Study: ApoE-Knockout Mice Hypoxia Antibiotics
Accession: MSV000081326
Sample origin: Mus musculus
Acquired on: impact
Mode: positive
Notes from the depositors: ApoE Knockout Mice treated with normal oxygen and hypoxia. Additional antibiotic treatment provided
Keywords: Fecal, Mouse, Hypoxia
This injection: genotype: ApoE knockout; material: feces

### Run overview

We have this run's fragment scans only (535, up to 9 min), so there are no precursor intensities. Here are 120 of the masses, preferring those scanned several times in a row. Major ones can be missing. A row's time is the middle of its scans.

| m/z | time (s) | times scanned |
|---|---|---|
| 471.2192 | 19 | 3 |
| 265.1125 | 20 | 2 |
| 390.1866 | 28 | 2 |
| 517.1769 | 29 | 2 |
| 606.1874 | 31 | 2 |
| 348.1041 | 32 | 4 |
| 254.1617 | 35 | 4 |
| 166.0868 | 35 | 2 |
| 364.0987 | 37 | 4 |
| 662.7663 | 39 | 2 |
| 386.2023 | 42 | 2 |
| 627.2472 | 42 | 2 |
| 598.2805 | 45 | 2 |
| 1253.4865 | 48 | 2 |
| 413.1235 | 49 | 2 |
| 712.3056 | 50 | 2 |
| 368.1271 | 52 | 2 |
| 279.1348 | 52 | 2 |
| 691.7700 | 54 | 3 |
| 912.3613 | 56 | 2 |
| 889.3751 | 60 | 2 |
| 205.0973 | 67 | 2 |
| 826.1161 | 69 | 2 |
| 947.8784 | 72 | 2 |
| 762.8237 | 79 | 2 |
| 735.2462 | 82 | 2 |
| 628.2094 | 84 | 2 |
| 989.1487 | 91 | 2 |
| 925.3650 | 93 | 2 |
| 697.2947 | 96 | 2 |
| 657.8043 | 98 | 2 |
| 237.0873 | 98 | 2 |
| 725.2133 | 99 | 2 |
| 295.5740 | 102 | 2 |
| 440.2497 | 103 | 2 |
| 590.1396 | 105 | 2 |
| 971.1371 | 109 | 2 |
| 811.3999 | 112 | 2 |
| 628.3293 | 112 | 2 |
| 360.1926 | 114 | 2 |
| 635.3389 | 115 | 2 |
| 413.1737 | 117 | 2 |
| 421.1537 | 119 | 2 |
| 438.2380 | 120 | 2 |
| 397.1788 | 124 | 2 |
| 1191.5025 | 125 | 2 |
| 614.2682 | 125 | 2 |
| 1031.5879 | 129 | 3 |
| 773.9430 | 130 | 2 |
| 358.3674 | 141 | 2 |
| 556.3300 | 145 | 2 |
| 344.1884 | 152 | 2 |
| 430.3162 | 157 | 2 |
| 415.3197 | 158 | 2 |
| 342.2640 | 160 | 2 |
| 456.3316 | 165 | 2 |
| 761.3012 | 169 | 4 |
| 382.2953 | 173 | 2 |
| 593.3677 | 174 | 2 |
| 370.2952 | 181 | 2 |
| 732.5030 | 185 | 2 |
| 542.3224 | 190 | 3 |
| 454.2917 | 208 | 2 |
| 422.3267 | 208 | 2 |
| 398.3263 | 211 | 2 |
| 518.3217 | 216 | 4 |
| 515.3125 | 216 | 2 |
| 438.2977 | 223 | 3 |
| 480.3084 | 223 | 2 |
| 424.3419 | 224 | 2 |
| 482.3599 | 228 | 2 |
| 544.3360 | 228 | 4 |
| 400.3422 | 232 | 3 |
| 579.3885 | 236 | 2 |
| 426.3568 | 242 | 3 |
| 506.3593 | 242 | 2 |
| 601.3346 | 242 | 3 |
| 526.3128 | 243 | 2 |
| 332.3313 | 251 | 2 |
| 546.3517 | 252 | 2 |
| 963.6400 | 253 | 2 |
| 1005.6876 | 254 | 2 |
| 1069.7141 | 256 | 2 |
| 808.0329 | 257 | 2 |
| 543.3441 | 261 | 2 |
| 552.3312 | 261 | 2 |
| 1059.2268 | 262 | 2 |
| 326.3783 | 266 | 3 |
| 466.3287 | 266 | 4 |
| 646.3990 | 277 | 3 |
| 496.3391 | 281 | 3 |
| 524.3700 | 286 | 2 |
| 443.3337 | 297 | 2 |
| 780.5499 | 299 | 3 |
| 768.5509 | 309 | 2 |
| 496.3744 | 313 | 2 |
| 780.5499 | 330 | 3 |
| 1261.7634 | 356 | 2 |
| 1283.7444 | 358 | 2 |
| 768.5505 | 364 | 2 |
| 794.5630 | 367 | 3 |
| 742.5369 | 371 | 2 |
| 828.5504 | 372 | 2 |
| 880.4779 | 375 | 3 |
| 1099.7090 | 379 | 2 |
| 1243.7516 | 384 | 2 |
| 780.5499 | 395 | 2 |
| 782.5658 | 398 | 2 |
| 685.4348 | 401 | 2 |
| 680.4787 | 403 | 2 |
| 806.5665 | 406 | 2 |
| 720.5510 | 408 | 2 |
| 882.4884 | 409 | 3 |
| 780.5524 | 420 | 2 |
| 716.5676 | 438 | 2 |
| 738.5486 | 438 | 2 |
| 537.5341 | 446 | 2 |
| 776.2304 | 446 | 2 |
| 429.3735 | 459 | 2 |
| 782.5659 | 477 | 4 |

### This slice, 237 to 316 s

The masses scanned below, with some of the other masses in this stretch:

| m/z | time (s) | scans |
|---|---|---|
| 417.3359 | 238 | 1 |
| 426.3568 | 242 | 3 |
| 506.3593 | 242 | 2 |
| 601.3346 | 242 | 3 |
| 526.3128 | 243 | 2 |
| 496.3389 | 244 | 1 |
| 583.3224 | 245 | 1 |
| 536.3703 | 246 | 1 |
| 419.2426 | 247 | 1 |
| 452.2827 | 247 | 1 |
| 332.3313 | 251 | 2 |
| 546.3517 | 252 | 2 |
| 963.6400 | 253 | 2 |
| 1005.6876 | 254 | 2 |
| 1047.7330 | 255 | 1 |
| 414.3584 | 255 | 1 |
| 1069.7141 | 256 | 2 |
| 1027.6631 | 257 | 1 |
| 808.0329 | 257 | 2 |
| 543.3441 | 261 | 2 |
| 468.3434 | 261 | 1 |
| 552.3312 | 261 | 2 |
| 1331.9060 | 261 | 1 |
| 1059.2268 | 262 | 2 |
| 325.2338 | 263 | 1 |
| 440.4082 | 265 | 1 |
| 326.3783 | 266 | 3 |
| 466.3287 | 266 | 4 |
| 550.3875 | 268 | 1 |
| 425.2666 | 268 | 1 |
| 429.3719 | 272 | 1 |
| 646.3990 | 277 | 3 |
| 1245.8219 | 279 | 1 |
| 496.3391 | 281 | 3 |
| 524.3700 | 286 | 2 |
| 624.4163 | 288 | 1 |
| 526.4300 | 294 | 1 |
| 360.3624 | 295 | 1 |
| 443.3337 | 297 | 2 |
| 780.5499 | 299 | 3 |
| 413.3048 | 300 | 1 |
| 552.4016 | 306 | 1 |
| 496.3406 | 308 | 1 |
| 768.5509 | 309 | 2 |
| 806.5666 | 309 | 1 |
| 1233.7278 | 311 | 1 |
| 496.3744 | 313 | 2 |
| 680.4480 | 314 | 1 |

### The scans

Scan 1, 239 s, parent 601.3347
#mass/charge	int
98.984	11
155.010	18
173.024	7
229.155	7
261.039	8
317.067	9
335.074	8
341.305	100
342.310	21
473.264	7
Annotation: Probably LPI 18:0, C27H53O12P, as [M+H]+. (p = 0.73).
Fragment ions:
- 473.264 C24H42O7P+
- 341.305 C21H41O3+
- 335.074 C9H20O11P+
- 261.039 C13H9O6+
- 155.010 C3H8O5P+
- 98.984 H4O4P+

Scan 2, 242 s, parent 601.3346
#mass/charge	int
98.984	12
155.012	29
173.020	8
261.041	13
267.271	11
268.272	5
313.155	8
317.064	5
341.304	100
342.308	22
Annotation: Probably LPI 18:0, C27H53O12P, as [M+H]+. A better scan would help confirm this. (p = 0.71).
Fragment ions:
- 341.304 C21H41O3+
- 313.155 C16H26O4P+
- 173.020 C3H10O6P+
- 98.984 H4O4P+

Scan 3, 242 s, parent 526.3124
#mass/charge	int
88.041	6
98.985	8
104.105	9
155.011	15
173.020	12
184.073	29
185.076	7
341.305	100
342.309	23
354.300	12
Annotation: Tentatively the lipid LPS 18:0 (C24H48NO9P, [M+H]+). (p = 0.55).
Fragment ions:
- 354.300 C21H40NO3+
- 341.305 C21H41O3+
- 184.073 C5H15NO4P+
- 155.011 C3H8O5P+
- 98.985 H4O4P+

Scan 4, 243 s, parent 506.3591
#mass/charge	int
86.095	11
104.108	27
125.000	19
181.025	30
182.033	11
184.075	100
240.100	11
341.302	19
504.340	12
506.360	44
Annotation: Likely formula C26H52NO6P ([M+H]+, ion C26H53NO6P+). (p = 0.85).
Fragment ions:
- 506.360 C26H53NO6P+ precursor
- 240.100 C8H19NO5P+
- 181.025 C5H10O5P+
- 125.000 C2H6O4P+

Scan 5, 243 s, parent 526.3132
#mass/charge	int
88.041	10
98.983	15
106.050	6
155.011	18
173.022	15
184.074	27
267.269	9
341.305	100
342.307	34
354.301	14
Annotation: Tentatively the lipid LPS 18:0 (C24H48NO9P, [M+H]+). (p = 0.56).
Fragment ions:
- 354.301 C21H40NO3+
- 341.305 C21H41O3+
- 267.269 C18H35O+
- 173.022 C3H10O6P+
- 155.011 C3H8O5P+
- 106.050 C3H8NO3+
- 98.983 H4O4P+

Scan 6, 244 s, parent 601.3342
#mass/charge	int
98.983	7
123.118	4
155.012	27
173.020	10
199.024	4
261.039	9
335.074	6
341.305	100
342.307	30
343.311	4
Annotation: Probably LPI 18:0, C27H53O12P, as [M+H]+. (p = 0.75).
Fragment ions:
- 341.305 C21H41O3+
- 335.074 C9H20O11P+
- 261.039 C13H9O6+
- 199.024 C8H7O6+
- 173.020 C3H10O6P+
- 123.118 C9H15+

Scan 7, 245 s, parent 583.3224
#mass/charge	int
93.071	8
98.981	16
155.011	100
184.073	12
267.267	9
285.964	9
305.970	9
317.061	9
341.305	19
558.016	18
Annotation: Tentative composition C27H52O11P+. Another ion of the same compound would help confirm this. (p = 0.73).
Fragment ions:
- 341.305 C21H41O3+
- 267.267 C18H35O+
- 155.011 C3H8O5P+

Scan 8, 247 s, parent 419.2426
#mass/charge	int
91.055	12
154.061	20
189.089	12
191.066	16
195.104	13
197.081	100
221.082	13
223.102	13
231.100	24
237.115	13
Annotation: Composition C24H35O6+; not identified further. A better scan would help confirm this.

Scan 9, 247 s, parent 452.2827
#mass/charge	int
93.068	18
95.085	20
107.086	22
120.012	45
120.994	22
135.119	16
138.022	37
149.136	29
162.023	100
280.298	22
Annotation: [M+H]+ of C25H41NO4S; best candidate, uncertain: CC(=O)NC(CS(=O)CC=C(C)CCC=C(C)CCC=C(C)CCC=C(C)C)C(=O)O. (p = 0.52).
Ranked candidates for C25H41NO4S [M+H]+:
- CC(=O)NC(CS(=O)CC=C(C)CCC=C(C)CCC=C(C)CCC=C(C)C)C(=O)O (0.52)
- other (0.48)
Fragment ions:
- 280.298 C19H38N+
- 162.023 C5H8NO3S+
- 138.022 C3H8NO3S+
- 120.012 C3H6NO2S+
- 107.086 C8H11+
- 95.085 C7H11+

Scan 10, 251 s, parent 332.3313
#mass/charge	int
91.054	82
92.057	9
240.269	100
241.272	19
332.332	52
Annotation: Composition C23H42N+; not identified further. A better scan would help confirm this. (p = 0.97).
Fragment ions:
- 332.332 C23H42N+ precursor
- 240.269 C16H34N+ loss of C7H8
- 91.054 C7H7+

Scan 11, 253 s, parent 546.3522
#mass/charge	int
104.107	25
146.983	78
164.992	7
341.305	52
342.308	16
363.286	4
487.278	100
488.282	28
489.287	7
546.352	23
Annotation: [M+Na]+ of C26H54NO7P. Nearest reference: LPC 18:0; the fit is partial.
Fragment ions:
- 546.352 C26H54NNaO7P+ precursor
- 487.278 C23H45NaO7P+ loss of C3H9N
- 341.305 C21H41O3+
- 146.983 C2H5NaO4P+
- 104.107 C5H14NO+

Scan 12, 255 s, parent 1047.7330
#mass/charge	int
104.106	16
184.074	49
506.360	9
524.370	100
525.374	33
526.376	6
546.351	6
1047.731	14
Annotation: Elutes with scan 11, and together they fit one molecule, C26H54NO7P, as [M+Na]+ there and [2M+H]+ here. That would make the ion C52H109N2O14P2+.

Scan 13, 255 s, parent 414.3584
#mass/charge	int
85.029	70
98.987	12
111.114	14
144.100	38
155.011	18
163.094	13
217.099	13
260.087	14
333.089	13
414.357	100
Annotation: Tentative composition C24H48NO4+.

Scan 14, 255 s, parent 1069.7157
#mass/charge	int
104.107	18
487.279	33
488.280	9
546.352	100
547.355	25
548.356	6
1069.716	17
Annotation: Elutes with scan 11, and together they fit one molecule, C26H54NO7P, as [M+Na]+ there and [2M+Na]+ here. So this ion is probably C52H108N2NaO14P2+.

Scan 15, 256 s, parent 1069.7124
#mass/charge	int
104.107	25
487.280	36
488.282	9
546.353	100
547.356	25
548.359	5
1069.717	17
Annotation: Elutes with scan 11, and together they fit one molecule, C26H54NO7P, as [M+Na]+ there and [2M+Na]+ here. So this ion is probably C52H108N2NaO14P2+.

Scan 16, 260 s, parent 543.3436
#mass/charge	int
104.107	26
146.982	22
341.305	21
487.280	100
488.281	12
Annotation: Tentative composition C27H53NaO7P+. Another ion of the same compound would help confirm this. (p = 0.58).
Fragment ions:
- 487.280 C23H45NaO7P+ loss of C4H8
- 341.305 C21H41O3+
- 146.982 C2H5NaO4P+

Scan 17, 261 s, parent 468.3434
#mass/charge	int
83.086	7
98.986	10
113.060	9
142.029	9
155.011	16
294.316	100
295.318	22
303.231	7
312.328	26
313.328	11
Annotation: Likely formula C23H50NO6P ([M+H]+, ion C23H51NO6P+). (p = 0.76).
Fragment ions:
- 303.231 C20H31O2+
- 294.316 C20H40N+
- 155.011 C3H8O5P+
- 113.060 C6H9O2+
- 83.086 C6H11+

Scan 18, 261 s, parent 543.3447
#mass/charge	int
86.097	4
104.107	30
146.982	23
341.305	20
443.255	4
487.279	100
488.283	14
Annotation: Tentative composition C27H53NaO7P+. Another ion of the same compound would help confirm this. (p = 0.55).
Fragment ions:
- 487.279 C23H45NaO7P+ loss of C4H8
- 443.255 C21H41NaO6P+
- 341.305 C21H41O3+
- 146.982 C2H5NaO4P+

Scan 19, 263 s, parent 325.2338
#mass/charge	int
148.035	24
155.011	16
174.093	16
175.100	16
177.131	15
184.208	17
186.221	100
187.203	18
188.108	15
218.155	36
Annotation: Composition C17H34NaO4+; not identified further. Another ion of the same compound would help confirm this. Some main peaks are unassigned, so the spectrum may be mixed.

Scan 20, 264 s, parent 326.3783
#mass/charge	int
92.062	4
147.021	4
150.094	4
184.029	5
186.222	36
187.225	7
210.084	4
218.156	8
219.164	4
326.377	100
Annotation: [M]+ of C22H48N; a weak lead is Didecyl-dimethylammonium, CCCCCCCCCC[N+](C)(C)CCCCCCCCCC or something close to it.

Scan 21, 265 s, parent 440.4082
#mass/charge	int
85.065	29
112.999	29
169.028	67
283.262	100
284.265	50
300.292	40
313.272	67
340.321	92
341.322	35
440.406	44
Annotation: Tentative composition C27H54NO3+. (p = 0.56).
Fragment ions:
- 440.406 C27H54NO3+ precursor
- 340.321 C21H42NO2+
- 313.272 C19H37O3+
- 283.262 C18H35O2+
- 85.065 C5H9O+

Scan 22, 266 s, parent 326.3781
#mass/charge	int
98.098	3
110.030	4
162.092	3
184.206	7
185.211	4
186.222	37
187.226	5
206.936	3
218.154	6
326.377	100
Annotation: [M]+ of C22H48N; probably Didecyl-dimethylammonium, CCCCCCCCCC[N+](C)(C)CCCCCCCCCC or a near isomer. (p = 0.83).
Ranked candidates for C22H48N [M]+:
- Didecyl-dimethylammonium, CCCCCCCCCC[N+](C)(C)CCCCCCCCCC (0.34)
- other (0.66)
Fragment ions:
- 326.377 C22H48N+ precursor
- 186.222 C12H28N+
- 184.206 C12H26N+

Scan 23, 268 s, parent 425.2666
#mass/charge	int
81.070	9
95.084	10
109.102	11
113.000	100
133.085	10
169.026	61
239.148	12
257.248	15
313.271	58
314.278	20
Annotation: Likely formula C20H41O7P ([M+H]+, ion C20H42O7P+). (p = 0.71).
Ranked candidates for C20H41O7P [M+H]+:
- CCCCCCCCCCCCCCCC(=O)OCC(O)COP(=O)(O)OC (0.40)
- CCCCCCCCCCCCCC(=O)OC(CO)COP(=O)(O)OCCC (0.05)
- other (0.55)
Fragment ions:
- 257.248 C16H33O2+
- 169.026 C4H10O5P+
- 133.085 C6H13O3+
- 113.000 CH6O4P+
- 81.070 C6H9+

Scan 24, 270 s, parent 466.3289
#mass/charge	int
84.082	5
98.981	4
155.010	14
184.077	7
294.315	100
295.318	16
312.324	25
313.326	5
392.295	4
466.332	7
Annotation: Probably LPE O-18:1, C23H48NO6P, as [M+H]+. A better scan would help confirm this. (p = 0.71).
Fragment ions:
- 466.332 C23H49NO6P+ precursor
- 294.315 C20H40N+
- 155.010 C3H8O5P+

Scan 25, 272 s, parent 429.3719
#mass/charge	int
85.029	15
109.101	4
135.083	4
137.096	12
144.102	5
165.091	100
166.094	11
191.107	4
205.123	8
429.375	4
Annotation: Likely formula C29H48O2 ([M+H]+, ion C29H49O2+). (p = 0.80). Class: Prenol lipids.
Ranked candidates for C29H48O2 [M+H]+:
- Cc1c(C)c2c(c(C)c1O)CCC(C)(C=CCC(C)CCCC(C)CCCC(C)C)O2 (0.19)
- Cc1c(C)c2c(c(C)c1O)CCC(C)(CCCC(C)CCCC(C)CCC1CC1C)O2 (0.05)
- C=C(C)C(CCC(C)CCCC(C)C)CCC1(C)CCc2c(C)c(O)c(C)c(C)c2O1 (0.04)
- CCCCCCCCCCCCCC=CCC1(C)CCc2c(C)c(O)c(C)c(C)c2O1 (0.03)
- other (0.69)
Fragment ions:
- 429.375 C29H49O2+ precursor
- 205.123 C13H17O2+
- 165.091 C10H13O2+
- 137.096 C9H13O+
- 109.101 C8H13+
- 85.029 C4H5O2+

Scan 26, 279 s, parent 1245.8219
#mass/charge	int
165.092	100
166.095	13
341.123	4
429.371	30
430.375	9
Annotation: Tentative composition C70H117O18+. (p = 0.77).
Fragment ions:
- 429.371 C29H49O2+
- 341.123 C16H21O8+
- 165.092 C10H13O2+

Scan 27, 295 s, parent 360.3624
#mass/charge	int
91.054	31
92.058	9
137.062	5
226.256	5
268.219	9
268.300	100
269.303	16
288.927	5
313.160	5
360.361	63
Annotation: Cetalkonium, CCCCCCCCCCCCCCCC[N+](C)(C)Cc1ccccc1 or a close isomer (C25H46N, [M]+). A better scan would help confirm this. (p = 0.93).
Ranked candidates for C25H46N [M]+:
- Cetalkonium, CCCCCCCCCCCCCCCC[N+](C)(C)Cc1ccccc1 (0.44)
- other (0.56)
Fragment ions:
- 360.361 C25H46N+ precursor
- 268.300 C18H38N+ loss of C7H8
- 91.054 C7H7+

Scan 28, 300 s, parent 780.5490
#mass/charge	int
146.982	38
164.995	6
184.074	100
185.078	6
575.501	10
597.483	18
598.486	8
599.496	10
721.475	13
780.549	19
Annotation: Tentative composition C42H80NNaO8P+.

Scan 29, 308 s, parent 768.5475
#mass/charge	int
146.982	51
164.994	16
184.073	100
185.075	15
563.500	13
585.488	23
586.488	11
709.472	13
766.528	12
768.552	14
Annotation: Tentative composition C41H80NNaO8P+. A better scan would help confirm this. (p = 0.61).
Fragment ions:
- 768.552 C41H80NNaO8P+ precursor
- 146.982 C2H5NaO4P+

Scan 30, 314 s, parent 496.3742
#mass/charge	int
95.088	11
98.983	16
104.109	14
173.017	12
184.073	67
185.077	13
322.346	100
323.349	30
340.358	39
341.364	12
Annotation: Likely formula C25H54NO6P ([M+H]+, ion C25H55NO6P+). A better scan would help confirm this. (p = 0.72).
Ranked candidates for C25H54NO6P [M+H]+:
- 1-O-Hexadecyl-2-O-methyl-rac-glycero-3-phosphocholine, CCCCCCCCCCCCCCCCOCC(COP(=O)([O-])OCC[N+](C)(C)C)OC (0.21)
- 1-O-hexadecyl-2-C-methyl-3-phosphatidylcholine, CCCCCCCCCCCCCCCCOCC(C)(O)COP(=O)([O-])OCC[N+](C)(C)C (0.05)
- other (0.74)
Fragment ions:
- 340.358 C22H46NO+
- 322.346 C22H44N+
- 184.073 C5H15NO4P+

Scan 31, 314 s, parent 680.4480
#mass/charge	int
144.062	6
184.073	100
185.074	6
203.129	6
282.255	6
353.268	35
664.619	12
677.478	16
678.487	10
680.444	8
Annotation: Likely formula C34H66NO10P ([M+H]+, ion C34H67NO10P+). (p = 0.75).
Fragment ions:
- 680.444 C34H67NO10P+ precursor
- 353.268 C21H37O4+
- 184.073 C5H15NO4P+

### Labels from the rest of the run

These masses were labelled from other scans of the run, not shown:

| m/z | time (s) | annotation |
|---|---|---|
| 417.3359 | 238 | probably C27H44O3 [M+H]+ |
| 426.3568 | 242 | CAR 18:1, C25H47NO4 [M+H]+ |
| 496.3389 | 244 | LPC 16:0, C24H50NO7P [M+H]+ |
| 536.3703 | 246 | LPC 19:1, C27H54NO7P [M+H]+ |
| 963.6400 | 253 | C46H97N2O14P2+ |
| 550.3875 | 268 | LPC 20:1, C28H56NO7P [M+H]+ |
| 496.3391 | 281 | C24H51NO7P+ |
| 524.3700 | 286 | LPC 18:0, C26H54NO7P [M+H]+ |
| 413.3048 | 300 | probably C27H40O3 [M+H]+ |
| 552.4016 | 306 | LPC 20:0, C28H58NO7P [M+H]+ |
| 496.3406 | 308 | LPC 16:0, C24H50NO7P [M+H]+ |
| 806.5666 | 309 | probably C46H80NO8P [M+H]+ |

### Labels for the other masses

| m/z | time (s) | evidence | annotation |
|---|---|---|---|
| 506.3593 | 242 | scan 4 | probably C26H52NO6P [M+H]+ |
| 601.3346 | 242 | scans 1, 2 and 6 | likely LPI 18:0, C27H53O12P [M+H]+ |
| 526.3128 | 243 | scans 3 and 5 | tentatively LPS 18:0, C24H48NO9P [M+H]+ |
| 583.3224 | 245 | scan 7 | tentatively C27H52O11P+ |
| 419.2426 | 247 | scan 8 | probably C24H35O6+ |
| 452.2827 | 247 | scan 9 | tentatively CC(=O)NC(CS(=O)CC=C(C)CCC=C(C)CCC=C(C)CCC=C(C)C)C(=O)O, C25H41NO4S [M+H]+ |
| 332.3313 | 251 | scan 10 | probably C23H42N+ |
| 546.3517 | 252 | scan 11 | tentatively LPC 18:0 or an isomer, C26H54NO7P [M+Na]+ |
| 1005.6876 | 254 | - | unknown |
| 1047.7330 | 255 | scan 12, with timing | probably [2M+H]+ of the molecule that gives 546.3517 (tentatively LPC 18:0 or an isomer) |
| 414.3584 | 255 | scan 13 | tentatively C24H48NO4+ |
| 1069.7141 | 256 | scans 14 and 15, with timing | probably [2M+Na]+ of the molecule that gives 546.3517 (tentatively LPC 18:0 or an isomer) |
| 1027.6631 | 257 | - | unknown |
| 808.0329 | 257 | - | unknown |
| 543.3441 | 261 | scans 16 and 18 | tentatively C27H53NaO7P+ |
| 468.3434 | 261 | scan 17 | probably C23H50NO6P [M+H]+ |
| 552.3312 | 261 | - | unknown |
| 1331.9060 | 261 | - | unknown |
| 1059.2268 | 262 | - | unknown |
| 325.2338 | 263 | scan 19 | probably C17H34NaO4+ (the spectrum may be mixed) |
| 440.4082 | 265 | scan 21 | tentatively C27H54NO3+ |
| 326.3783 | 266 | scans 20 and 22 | likely Didecyl-dimethylammonium or an isomer, C22H48N [M]+, usually a lab contaminant |
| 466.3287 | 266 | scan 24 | likely LPE O-18:1, C23H48NO6P [M+H]+ |
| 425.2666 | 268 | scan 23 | probably C20H41O7P [M+H]+ |
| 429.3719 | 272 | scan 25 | probably C29H48O2 [M+H]+ |
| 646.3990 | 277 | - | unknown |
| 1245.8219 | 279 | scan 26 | tentatively C70H117O18+ |
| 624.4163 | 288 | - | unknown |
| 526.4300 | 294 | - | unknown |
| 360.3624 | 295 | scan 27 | likely Cetalkonium or an isomer, C25H46N [M]+, usually a lab contaminant |
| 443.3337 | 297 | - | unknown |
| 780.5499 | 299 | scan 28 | tentatively C42H80NNaO8P+ |
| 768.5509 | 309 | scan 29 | tentatively C41H80NNaO8P+ |
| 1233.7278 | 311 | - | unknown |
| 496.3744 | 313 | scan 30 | probably C25H54NO6P [M+H]+ |
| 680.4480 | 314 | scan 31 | probably C34H66NO10P [M+H]+ |

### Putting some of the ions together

- At 252 s, 3 masses probably come from one molecule, tentatively LPC 18:0 or an isomer (C26H54NO7P): 546.3517 [M+Na]+, 1047.7330 [2M+H]+ and 1069.7141 [2M+Na]+.